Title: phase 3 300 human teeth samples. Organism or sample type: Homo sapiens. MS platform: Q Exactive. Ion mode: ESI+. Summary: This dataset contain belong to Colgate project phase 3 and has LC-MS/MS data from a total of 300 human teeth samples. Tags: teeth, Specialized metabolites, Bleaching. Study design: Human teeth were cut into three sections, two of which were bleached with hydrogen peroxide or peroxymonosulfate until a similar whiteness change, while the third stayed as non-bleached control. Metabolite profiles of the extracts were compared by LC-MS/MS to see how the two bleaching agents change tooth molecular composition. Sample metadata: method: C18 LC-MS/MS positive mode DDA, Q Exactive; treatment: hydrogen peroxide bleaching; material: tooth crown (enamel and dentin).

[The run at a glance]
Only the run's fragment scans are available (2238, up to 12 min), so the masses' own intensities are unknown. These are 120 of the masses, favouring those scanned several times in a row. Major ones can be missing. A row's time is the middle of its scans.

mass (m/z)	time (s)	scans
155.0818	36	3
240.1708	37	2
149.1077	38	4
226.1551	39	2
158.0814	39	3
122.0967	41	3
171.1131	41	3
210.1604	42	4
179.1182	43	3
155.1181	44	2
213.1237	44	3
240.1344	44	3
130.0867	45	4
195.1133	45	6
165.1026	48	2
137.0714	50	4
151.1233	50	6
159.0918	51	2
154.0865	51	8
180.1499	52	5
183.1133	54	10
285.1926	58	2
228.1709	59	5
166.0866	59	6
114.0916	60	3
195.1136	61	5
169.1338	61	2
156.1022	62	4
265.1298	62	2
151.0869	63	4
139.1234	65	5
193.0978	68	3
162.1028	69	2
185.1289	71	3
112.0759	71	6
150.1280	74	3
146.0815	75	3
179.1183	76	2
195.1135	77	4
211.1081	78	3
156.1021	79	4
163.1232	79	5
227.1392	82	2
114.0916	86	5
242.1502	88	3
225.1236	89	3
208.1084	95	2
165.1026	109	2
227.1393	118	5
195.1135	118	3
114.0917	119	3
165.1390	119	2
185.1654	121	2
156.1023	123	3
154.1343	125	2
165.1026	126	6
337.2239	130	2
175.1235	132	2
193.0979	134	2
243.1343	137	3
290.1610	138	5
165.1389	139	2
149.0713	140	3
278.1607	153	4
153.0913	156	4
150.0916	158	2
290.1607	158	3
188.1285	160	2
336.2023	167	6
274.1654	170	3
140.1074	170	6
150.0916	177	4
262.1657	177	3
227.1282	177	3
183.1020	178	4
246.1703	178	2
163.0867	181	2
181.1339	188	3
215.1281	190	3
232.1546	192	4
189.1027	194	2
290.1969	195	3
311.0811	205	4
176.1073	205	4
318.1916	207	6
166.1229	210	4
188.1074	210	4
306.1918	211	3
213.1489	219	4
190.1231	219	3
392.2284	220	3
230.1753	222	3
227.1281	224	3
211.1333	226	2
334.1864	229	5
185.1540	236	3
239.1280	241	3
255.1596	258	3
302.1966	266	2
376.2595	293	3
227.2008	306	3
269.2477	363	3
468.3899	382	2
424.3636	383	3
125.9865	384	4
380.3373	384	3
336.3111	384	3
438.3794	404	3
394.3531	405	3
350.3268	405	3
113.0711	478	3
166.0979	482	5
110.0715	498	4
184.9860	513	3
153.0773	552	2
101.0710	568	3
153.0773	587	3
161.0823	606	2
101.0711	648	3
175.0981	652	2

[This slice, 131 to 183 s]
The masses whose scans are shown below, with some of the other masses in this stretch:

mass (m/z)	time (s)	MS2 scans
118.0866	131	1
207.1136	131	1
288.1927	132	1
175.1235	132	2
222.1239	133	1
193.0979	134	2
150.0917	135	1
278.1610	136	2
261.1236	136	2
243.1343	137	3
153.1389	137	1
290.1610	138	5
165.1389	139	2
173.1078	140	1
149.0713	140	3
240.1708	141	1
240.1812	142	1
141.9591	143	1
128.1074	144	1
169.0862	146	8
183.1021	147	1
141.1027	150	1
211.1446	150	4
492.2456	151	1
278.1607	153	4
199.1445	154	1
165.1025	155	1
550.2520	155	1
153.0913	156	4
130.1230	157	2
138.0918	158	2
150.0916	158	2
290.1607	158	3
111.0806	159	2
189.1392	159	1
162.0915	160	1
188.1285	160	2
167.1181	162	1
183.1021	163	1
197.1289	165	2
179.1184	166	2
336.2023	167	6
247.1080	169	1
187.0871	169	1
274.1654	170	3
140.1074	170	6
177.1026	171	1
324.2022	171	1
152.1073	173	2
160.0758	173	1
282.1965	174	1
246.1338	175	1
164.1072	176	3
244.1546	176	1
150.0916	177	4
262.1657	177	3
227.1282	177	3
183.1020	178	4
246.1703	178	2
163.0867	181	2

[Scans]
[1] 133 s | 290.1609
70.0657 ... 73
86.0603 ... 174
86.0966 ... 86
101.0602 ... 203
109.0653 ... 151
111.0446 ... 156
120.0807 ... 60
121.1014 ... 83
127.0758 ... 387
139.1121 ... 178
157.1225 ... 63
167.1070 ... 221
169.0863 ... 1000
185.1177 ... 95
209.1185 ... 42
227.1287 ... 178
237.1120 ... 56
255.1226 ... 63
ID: C13H24NO6+; most likely C13H20O6 as [M+NH4]+. No structure assigned.
Candidates for C13H20O6 [M+NH4]+, with the chance of each: 6,8-dioxotridecanedioic acid, O=C(O)CCCCC(=O)CC(=O)CCCCC(=O)O (5%) | CCC1CC(=O)OC(C)CC(=O)OC(C)CC(=O)O1 (3%) | CC(C)(CC(=O)CC(=O)CC(C)(C)C(=O)O)C(=O)O (in silico) (3%) | other (89%)
Fragment ions: 101.0602 = C5H9O2+ | 109.0653 = C7H9O+ | 111.0446 = C6H7O2+ | 121.1014 = C9H13+ | 127.0758 = C7H11O2+ | 139.1121 = C9H15O+ | 157.1225 = C9H17O2+ | 167.1070 = C10H15O2+ | 169.0863 = C9H13O3+ | 185.1177 = C10H17O3+ | 209.1185 = C12H17O3+ | 227.1287 = C12H19O4+ (loss of CH5NO2) | 237.1120 = C13H17O4+ (loss of 2 H2O + NH3) | 255.1226 = C13H19O5+ (loss of H2O + NH3)

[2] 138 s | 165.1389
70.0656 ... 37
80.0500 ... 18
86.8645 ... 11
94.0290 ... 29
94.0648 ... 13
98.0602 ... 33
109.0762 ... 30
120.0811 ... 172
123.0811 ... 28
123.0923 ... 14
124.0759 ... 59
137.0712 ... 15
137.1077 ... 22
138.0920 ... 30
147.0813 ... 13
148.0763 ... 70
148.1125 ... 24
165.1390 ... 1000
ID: Ion formula probably C10H17N2+.
Fragment ions: 70.0656 = C4H8N+ (loss of C6H9N) | 80.0500 = C5H6N+ (loss of C5H11N) | 94.0648 = C6H8N+ (loss of C4H9N) | 109.0762 = C6H9N2+ (loss of C4H8) | 120.0811 = C8H10N+ (loss of C2H7N) | 123.0923 = C7H11N2+ (loss of C3H6) | 137.1077 = C8H13N2+ (loss of C2H4) | 148.1125 = C10H14N+ (loss of NH3) | 165.1390 = C10H17N2+ precursor

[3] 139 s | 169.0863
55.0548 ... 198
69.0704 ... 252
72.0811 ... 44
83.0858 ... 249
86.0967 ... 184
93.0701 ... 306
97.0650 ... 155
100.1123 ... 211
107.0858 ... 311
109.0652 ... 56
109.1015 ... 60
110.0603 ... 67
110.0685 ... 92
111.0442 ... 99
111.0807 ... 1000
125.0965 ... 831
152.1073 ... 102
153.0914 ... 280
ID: Losses from the precursor: CO2 to 125.0965, C3H2O3 to 83.0858. Low-mass fragments fit 125.0965 C8H13O+, 111.0807 C7H11O+, 111.0442 C6H7O2+, 110.0603 C6H8NO+, 109.1015 C8H13+, 109.0652 C7H9O+, 107.0858 C8H11+, 97.0650 C6H9O+, 93.0701 C7H9+, 83.0858 C6H11+, 69.0704 C5H9+, 55.0548 C4H7+.

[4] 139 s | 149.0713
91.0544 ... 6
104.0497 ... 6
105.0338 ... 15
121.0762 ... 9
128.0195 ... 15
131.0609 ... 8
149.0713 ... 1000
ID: C8H9N2O+; most likely C8H8N2O as [M+H]+. No structure assigned.
Fragment ions: 91.0544 = C7H7+ (loss of CH2N2O) | 104.0497 = C7H6N+ (loss of CH3NO) | 105.0338 = C7H5O+ (loss of CH4N2) | 121.0762 = C7H9N2+ (loss of CO) | 131.0609 = C8H7N2+ (loss of H2O) | 149.0713 = C8H9N2O+ precursor

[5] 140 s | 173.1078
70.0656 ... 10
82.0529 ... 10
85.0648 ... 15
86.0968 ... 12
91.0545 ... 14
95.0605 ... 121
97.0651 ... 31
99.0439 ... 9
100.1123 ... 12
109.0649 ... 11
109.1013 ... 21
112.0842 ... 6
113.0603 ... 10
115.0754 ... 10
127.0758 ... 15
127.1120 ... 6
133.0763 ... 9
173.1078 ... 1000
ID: Composition C11H13N2+; not identified further.
Fragment ions: 70.0656 = C4H8N+ | 91.0545 = C7H7+ (loss of C4H6N2) | 95.0605 = C5H7N2+ (loss of C6H6) | 133.0763 = C8H9N2+ (loss of C3H4) | 173.1078 = C11H13N2+ precursor

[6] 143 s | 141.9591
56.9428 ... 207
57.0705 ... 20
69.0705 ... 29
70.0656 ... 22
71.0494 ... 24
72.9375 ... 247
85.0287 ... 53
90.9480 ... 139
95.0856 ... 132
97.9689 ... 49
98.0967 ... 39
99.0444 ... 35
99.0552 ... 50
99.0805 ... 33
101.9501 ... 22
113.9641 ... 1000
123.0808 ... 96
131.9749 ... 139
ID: Likely iron adduct ion: FeC3H4NO2+.

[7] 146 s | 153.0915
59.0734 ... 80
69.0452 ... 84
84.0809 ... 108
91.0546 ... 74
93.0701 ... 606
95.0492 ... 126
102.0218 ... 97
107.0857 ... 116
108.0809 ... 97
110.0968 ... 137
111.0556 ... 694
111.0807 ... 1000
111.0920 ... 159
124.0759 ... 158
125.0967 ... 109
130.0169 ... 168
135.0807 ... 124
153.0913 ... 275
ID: Losses from the precursor: H2O to 135.0807, C2H2O to 111.0807, CH2O2 to 107.0857, C2H4O2 to 93.0701. Low-mass fragments fit 135.0807 C9H11O+, 125.0967 C8H13O+, 124.0759 C7H10NO+, 111.0920 C6H11N2+, 111.0807 C7H11O+, 111.0556 C5H7N2O+, 108.0809 C7H10N+, 107.0857 C8H11+, 95.0492 C6H7O+, 93.0701 C7H9+, 91.0546 C7H7+, 84.0809 C5H10N+.

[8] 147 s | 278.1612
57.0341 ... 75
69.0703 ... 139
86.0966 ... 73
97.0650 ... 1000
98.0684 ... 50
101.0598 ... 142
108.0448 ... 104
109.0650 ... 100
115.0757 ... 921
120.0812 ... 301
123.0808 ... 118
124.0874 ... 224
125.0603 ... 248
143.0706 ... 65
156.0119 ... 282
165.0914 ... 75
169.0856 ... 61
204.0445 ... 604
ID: Ion formula probably C12H24NO6+.
Fragment ions: 57.0341 = C3H5O+ | 69.0703 = C5H9+ | 97.0650 = C6H9O+ | 101.0598 = C5H9O2+ | 109.0650 = C7H9O+ | 115.0757 = C6H11O2+ | 123.0808 = C8H11O+ | 125.0603 = C7H9O2+ | 143.0706 = C7H11O3+ | 165.0914 = C10H13O2+ | 169.0856 = C9H13O3+

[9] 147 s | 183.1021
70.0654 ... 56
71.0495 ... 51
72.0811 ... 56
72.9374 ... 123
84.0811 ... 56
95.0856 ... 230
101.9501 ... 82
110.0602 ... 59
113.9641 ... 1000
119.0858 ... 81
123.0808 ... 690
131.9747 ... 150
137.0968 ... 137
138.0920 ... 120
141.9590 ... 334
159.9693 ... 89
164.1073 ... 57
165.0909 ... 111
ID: Losses from the precursor: H2O to 165.0909, CH2O2 to 137.0968, C2H4O2 to 123.0808. Low-mass fragments fit 138.0920 C8H12NO+, 137.0968 C9H13O+, 123.0808 C8H11O+, 119.0858 C9H11+, 110.0602 C6H8NO+, 95.0856 C7H11+, 72.0811 C4H10N+, 71.0495 C4H7O+.

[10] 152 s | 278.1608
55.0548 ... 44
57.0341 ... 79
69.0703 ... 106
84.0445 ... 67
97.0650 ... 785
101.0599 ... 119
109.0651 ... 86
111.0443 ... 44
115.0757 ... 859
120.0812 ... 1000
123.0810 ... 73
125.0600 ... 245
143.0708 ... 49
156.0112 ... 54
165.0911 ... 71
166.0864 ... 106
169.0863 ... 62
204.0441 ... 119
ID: Formula candidates: C12H24NO6+ 0.60. Under C12H24NO6+: peaks explained: 169.0863 C9H13O3+, 166.0864 C9H12NO2+, 165.0911 C10H13O2+, 143.0708 C7H11O3+, 125.0600 C7H9O2+, 123.0810 C8H11O+, 115.0757 C6H11O2+, 111.0443 C6H7O2+, 109.0651 C7H9O+, 101.0599 C5H9O2+, 97.0650 C6H9O+, 69.0703 C5H9+, 57.0341 C3H5O+, 55.0548 C4H7+.

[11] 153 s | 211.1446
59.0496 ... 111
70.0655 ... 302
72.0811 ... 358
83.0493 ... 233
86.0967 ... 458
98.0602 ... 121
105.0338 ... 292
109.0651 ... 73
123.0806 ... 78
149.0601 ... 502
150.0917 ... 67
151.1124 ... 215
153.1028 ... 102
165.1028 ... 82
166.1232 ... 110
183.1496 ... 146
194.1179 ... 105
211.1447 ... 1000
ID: Ion formula probably C11H19N2O2+.
Candidates, with the chance of each: 3,4-Methylenedioxy-N-methylamphetamine (MDMA), CNC(C)Cc1ccc2c(c1)OCO2 as [M+NH4]+ (9%) | Cyclo(proline-leucine), CC(C)CC1NC(=O)C2CCCN2C1=O as [M+H]+ (4%) | other (87%)
Fragment ions: 59.0496 = C3H7O+ | 70.0655 = C4H8N+ | 72.0811 = C4H10N+ | 83.0493 = C5H7O+ | 86.0967 = C5H12N+ | 98.0602 = C5H8NO+ | 105.0338 = C7H5O+ | 109.0651 = C7H9O+ | 123.0806 = C8H11O+ (loss of C3H8N2O) | 150.0917 = C9H12NO+ (loss of C2H7NO) | 151.1124 = C10H15O+ (loss of CH4N2O) | 153.1028 = C8H13N2O+ (loss of C3H6O) | 165.1028 = C9H13N2O+ (loss of C2H6O) | 166.1232 = C10H16NO+ (loss of CH3NO) | 183.1496 = C10H19N2O+ (loss of CO) | 194.1179 = C11H16NO2+ (loss of NH3) | 211.1447 = C11H19N2O2+ precursor

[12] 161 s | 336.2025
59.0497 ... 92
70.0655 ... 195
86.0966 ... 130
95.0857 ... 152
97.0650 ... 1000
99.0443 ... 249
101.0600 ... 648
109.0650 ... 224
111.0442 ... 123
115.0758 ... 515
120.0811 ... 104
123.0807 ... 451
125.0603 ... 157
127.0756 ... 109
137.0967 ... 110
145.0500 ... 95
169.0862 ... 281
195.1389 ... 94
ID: C15H30NO7+; most likely C15H26O7 as [M+NH4]+. No structure assigned.
Fragment ions: 59.0497 = C3H7O+ | 95.0857 = C7H11+ | 97.0650 = C6H9O+ | 99.0443 = C5H7O2+ | 101.0600 = C5H9O2+ | 109.0650 = C7H9O+ | 111.0442 = C6H7O2+ | 115.0758 = C6H11O2+ | 123.0807 = C8H11O+ | 125.0603 = C7H9O2+ | 127.0756 = C7H11O2+ | 137.0967 = C9H13O+ | 145.0500 = C6H9O4+ | 169.0862 = C9H13O3+ | 195.1389 = C12H19O2+

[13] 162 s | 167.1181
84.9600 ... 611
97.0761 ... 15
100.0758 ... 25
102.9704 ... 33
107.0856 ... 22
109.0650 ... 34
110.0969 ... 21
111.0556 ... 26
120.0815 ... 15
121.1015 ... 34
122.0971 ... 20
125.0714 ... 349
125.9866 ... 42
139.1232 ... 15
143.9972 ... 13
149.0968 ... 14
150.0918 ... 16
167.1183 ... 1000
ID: Composition C9H15N2O+; not identified further.

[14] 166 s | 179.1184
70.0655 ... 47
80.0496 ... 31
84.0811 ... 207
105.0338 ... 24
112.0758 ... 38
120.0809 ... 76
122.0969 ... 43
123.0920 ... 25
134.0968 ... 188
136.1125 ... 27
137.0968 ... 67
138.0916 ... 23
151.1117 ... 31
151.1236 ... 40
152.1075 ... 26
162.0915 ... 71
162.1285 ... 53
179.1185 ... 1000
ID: Composition C10H15N2O+; not identified further.
Fragment ions: 70.0655 = C4H8N+ | 80.0496 = C5H6N+ (loss of C5H9NO) | 84.0811 = C5H10N+ (loss of C5H5NO) | 105.0338 = C7H5O+ (loss of C3H10N2) | 112.0758 = C6H10NO+ (loss of C4H5N) | 120.0809 = C8H10N+ (loss of C2H5NO) | 122.0969 = C8H12N+ (loss of C2H3NO) | 123.0920 = C7H11N2+ (loss of C3H4O) | 134.0968 = C9H12N+ (loss of CH3NO) | 136.1125 = C9H14N+ (loss of HNCO) | 137.0968 = C9H13O+ (loss of CH2N2) | 138.0916 = C8H12NO+ (loss of C2H3N) | 151.1236 = C9H15N2+ (loss of CO) | 152.1075 = C9H14NO+ (loss of HCN) | 162.0915 = C10H12NO+ (loss of NH3) | 179.1185 = C10H15N2O+ precursor

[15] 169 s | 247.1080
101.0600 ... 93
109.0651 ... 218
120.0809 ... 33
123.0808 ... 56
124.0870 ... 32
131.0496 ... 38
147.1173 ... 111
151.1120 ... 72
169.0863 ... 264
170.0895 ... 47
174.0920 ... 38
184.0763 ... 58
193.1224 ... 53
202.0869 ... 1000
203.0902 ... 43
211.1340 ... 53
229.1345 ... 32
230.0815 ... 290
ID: Composition C13H15N2O3+; not identified further.
Fragment ions: 101.0600 = C5H9O2+ | 109.0651 = C7H9O+ | 123.0808 = C8H11O+ | 147.1173 = C11H15+ (loss of C2N2O3) | 151.1120 = C10H15O+ (loss of C3N2O2) | 169.0863 = C9H13O3+ (loss of C4H2N2) | 184.0763 = C12H10NO+ (loss of CH5NO2) | 202.0869 = C12H12NO2+ (loss of CH3NO) | 230.0815 = C13H12NO3+ (loss of NH3)

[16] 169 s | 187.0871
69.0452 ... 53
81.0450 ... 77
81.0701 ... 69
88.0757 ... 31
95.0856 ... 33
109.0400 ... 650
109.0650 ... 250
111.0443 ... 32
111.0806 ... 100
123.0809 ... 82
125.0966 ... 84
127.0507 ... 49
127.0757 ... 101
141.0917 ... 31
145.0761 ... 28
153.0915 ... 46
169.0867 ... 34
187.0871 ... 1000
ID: C11H11N2O+; most likely C11H10N2O as [M+H]+. No structure assigned.
Fragment ions: 69.0452 = C3H5N2+ | 81.0450 = C4H5N2+ | 109.0400 = C5H5N2O+ (loss of C6H6) | 109.0650 = C7H9O+ (loss of C4H2N2) | 145.0761 = C9H9N2+ (loss of C2H2O) | 187.0871 = C11H11N2O+ precursor

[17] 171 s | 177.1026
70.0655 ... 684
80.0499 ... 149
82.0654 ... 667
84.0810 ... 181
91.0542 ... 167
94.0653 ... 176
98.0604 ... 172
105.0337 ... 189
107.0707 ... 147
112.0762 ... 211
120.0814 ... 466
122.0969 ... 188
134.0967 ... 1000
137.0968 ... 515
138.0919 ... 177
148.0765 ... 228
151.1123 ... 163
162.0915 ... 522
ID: Ion formula probably C10H13N2O+.
Candidates for C10H14N2O2 [M+H-H2O]+, with the chance of each: O=C1C2CCCN2C(=O)C2CCCN12 (14%) | other (86%)
Fragment ions: 70.0655 = C4H8N+ | 80.0499 = C5H6N+ (loss of C5H7NO) | 82.0654 = C5H8N+ (loss of C5H5NO) | 84.0810 = C5H10N+ (loss of C5H3NO) | 91.0542 = C7H7+ (loss of C3H6N2O) | 94.0653 = C6H8N+ (loss of C4H5NO) | 98.0604 = C5H8NO+ (loss of C5H5N) | 105.0337 = C7H5O+ (loss of C3H8N2) | 112.0762 = C6H10NO+ (loss of C4H3N) | 120.0814 = C8H10N+ (loss of C2H3NO) | 122.0969 = C8H12N+ (loss of C2HNO) | 134.0967 = C9H12N+ (loss of HNCO) | 137.0968 = C9H13O+ (loss of CN2) | 138.0919 = C8H12NO+ (loss of C2HN) | 148.0765 = C9H10NO+ (loss of CH3N)

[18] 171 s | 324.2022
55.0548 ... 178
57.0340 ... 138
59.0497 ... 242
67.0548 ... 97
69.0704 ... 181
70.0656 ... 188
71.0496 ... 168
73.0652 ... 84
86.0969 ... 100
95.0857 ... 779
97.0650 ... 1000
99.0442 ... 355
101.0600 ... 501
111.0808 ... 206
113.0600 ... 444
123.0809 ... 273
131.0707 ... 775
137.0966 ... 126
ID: C14H30NO7+; most likely C14H26O7 as [M+NH4]+. No structure assigned.
Fragment ions: 55.0548 = C4H7+ | 57.0340 = C3H5O+ | 59.0497 = C3H7O+ | 67.0548 = C5H7+ | 69.0704 = C5H9+ | 71.0496 = C4H7O+ | 73.0652 = C4H9O+ | 95.0857 = C7H11+ | 97.0650 = C6H9O+ | 99.0442 = C5H7O2+ | 101.0600 = C5H9O2+ | 111.0808 = C7H11O+ | 113.0600 = C6H9O2+ | 123.0809 = C8H11O+ | 131.0707 = C6H11O3+ | 137.0966 = C9H13O+

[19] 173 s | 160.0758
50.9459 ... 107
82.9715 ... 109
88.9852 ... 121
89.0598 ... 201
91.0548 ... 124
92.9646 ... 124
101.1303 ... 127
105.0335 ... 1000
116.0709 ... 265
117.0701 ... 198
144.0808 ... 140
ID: Ion formula probably C10H10NO+.
Fragment ions: 91.0548 = C7H7+ (loss of C3H3NO) | 105.0335 = C7H5O+ (loss of C3H5N) | 117.0701 = C9H9+ (loss of HNCO)

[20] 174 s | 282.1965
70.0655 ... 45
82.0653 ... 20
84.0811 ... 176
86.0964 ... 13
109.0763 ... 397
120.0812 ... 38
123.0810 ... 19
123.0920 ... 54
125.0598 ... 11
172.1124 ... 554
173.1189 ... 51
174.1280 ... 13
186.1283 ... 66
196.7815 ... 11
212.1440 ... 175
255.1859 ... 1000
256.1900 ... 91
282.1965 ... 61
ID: Composition C18H24N3+; not identified further.
Fragment ions: 70.0655 = C4H8N+ | 84.0811 = C5H10N+ | 109.0763 = C6H9N2+ | 123.0920 = C7H11N2+ | 172.1124 = C12H14N+ | 186.1283 = C13H16N+ (loss of C5H8N2) | 212.1440 = C15H18N+ (loss of C3H6N2) | 255.1859 = C17H23N2+ (loss of HCN) | 282.1965 = C18H24N3+ precursor

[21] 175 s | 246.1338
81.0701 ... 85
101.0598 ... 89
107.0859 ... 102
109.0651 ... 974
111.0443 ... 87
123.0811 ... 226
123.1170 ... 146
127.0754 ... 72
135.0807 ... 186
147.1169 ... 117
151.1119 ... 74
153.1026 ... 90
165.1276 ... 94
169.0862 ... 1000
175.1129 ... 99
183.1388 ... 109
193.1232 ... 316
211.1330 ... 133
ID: C11H20NO5+; most likely C11H16O5 as [M+NH4]+. No structure assigned.
Fragment ions: 81.0701 = C6H9+ | 101.0598 = C5H9O2+ | 107.0859 = C8H11+ | 109.0651 = C7H9O+ | 111.0443 = C6H7O2+ | 123.0811 = C8H11O+ | 123.1170 = C9H15+ | 127.0754 = C7H11O2+ | 135.0807 = C9H11O+ | 151.1119 = C10H15O+ (loss of CH5NO4) | 169.0862 = C9H13O3+ (loss of C2H7NO2)

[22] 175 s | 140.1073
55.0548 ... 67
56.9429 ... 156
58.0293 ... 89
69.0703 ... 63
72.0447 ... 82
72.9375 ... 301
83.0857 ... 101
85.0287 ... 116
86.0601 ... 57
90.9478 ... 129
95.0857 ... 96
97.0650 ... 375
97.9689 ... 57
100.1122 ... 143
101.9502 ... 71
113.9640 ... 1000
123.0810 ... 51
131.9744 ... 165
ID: Ion formula probably C8H14NO+. Some main peaks are unassigned, so the spectrum may be mixed.

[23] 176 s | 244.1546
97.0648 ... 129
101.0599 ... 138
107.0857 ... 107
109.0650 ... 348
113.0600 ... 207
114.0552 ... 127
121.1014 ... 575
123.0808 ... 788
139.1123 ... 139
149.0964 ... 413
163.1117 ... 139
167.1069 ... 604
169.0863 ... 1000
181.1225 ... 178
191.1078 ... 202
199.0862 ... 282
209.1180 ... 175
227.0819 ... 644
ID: C12H22NO4+; most likely C12H18O4 as [M+NH4]+. No structure assigned.
Fragment ions: 97.0648 = C6H9O+ | 101.0599 = C5H9O2+ | 107.0857 = C8H11+ | 109.0650 = C7H9O+ | 113.0600 = C6H9O2+ | 121.1014 = C9H13+ | 123.0808 = C8H11O+ | 139.1123 = C9H15O+ | 149.0964 = C10H13O+ | 163.1117 = C11H15O+ | 167.1069 = C10H15O2+ (loss of C2H7NO2) | 169.0863 = C9H13O3+ (loss of C3H9NO) | 181.1225 = C11H17O2+ (loss of CH5NO2) | 191.1078 = C12H15O2+ (loss of 2 H2O + NH3) | 209.1180 = C12H17O3+ (loss of H2O + NH3)

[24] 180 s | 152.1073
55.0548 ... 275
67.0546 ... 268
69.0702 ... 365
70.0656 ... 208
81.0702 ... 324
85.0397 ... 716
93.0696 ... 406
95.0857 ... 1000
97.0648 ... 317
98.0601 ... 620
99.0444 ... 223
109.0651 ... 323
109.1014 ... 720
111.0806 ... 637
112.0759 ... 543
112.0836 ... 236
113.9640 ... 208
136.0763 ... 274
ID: Composition C9H14NO+; not identified further.
Fragment ions: 55.0548 = C4H7+ (loss of C5H7NO) | 67.0546 = C5H7+ (loss of C4H7NO) | 69.0702 = C5H9+ (loss of C4H5NO) | 70.0656 = C4H8N+ (loss of C5H6O) | 81.0702 = C6H9+ (loss of C3H5NO) | 93.0696 = C7H9+ (loss of C2H5NO) | 95.0857 = C7H11+ (loss of C2H3NO) | 97.0648 = C6H9O+ (loss of C3H5N) | 98.0601 = C5H8NO+ (loss of C4H6) | 109.0651 = C7H9O+ (loss of C2H5N) | 109.1014 = C8H13+ (loss of HNCO) | 111.0806 = C7H11O+ (loss of C2H3N) | 112.0759 = C6H10NO+ (loss of C3H4) | 136.0763 = C8H10NO+ (loss of CH4)

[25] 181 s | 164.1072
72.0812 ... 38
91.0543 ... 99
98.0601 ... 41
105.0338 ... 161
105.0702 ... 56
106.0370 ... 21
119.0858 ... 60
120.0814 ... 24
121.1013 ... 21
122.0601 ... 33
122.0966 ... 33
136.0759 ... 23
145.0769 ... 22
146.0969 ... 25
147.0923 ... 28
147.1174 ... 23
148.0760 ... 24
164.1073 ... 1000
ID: C10H14NO+; most likely C10H13NO as [M+H]+. No structure assigned.
Candidates for C10H13NO [M+H]+, with the chance of each: Formetorex, CC(Cc1ccccc1)NC=O (11%) | other (89%)
Fragment ions: 72.0812 = C4H10N+ (loss of C6H4O) | 91.0543 = C7H7+ (loss of C3H7NO) | 98.0601 = C5H8NO+ (loss of C5H6) | 105.0338 = C7H5O+ (loss of C3H9N) | 105.0702 = C8H9+ (loss of C2H5NO) | 119.0858 = C9H11+ (loss of CH3NO) | 120.0814 = C8H10N+ (loss of C2H4O) | 121.1013 = C9H13+ (loss of HNCO) | 122.0601 = C7H8NO+ (loss of C3H6) | 122.0966 = C8H12N+ (loss of C2H2O) | 136.0759 = C8H10NO+ (loss of C2H4) | 146.0969 = C10H12N+ (loss of H2O) | 148.0760 = C9H10NO+ (loss of CH4) | 164.1073 = C10H14NO+ precursor

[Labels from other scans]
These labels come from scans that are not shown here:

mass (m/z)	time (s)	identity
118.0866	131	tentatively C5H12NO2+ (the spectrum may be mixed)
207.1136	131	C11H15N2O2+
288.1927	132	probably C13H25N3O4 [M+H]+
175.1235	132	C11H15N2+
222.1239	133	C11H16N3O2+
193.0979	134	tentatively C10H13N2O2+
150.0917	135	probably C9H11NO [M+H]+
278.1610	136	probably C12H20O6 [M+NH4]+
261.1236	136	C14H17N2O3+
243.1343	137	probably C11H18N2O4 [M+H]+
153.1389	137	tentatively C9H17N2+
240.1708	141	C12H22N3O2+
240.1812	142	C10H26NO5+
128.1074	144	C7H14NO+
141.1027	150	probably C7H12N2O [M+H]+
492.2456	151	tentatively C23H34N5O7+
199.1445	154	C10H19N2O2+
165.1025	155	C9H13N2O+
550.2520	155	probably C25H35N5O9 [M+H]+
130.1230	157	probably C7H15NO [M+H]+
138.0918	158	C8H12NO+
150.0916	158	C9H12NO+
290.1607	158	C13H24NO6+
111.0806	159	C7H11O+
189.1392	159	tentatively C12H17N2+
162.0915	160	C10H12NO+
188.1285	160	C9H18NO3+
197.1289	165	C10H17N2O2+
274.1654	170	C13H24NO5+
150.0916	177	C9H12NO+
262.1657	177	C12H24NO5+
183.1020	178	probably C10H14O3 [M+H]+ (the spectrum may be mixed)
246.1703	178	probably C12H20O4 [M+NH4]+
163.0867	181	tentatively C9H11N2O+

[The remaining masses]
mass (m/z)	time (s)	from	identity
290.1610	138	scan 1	probably C13H20O6 [M+NH4]+
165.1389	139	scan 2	tentatively C10H17N2+
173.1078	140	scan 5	C11H13N2+
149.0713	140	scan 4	probably C8H8N2O [M+H]+
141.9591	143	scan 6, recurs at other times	probably an iron adduct ion (perhaps background, or a peak's tail)
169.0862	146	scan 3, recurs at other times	no label (perhaps background, or a peak's tail)
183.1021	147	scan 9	no label
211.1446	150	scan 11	tentatively C11H19N2O2+
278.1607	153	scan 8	tentatively C12H24NO6+
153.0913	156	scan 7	no label
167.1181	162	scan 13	probably C9H15N2O+
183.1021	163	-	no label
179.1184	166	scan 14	C10H15N2O+
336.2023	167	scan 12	probably C15H26O7 [M+NH4]+
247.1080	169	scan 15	C13H15N2O3+
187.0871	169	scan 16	probably C11H10N2O [M+H]+
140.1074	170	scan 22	tentatively C8H14NO+ (the spectrum may be mixed)
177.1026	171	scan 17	tentatively C10H13N2O+
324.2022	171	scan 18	probably C14H26O7 [M+NH4]+
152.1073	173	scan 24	C9H14NO+
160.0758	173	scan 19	tentatively C10H10NO+
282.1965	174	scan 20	C18H24N3+
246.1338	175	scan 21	probably C11H16O5 [M+NH4]+
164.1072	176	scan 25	probably C10H13NO [M+H]+
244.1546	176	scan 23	probably C12H18O4 [M+NH4]+
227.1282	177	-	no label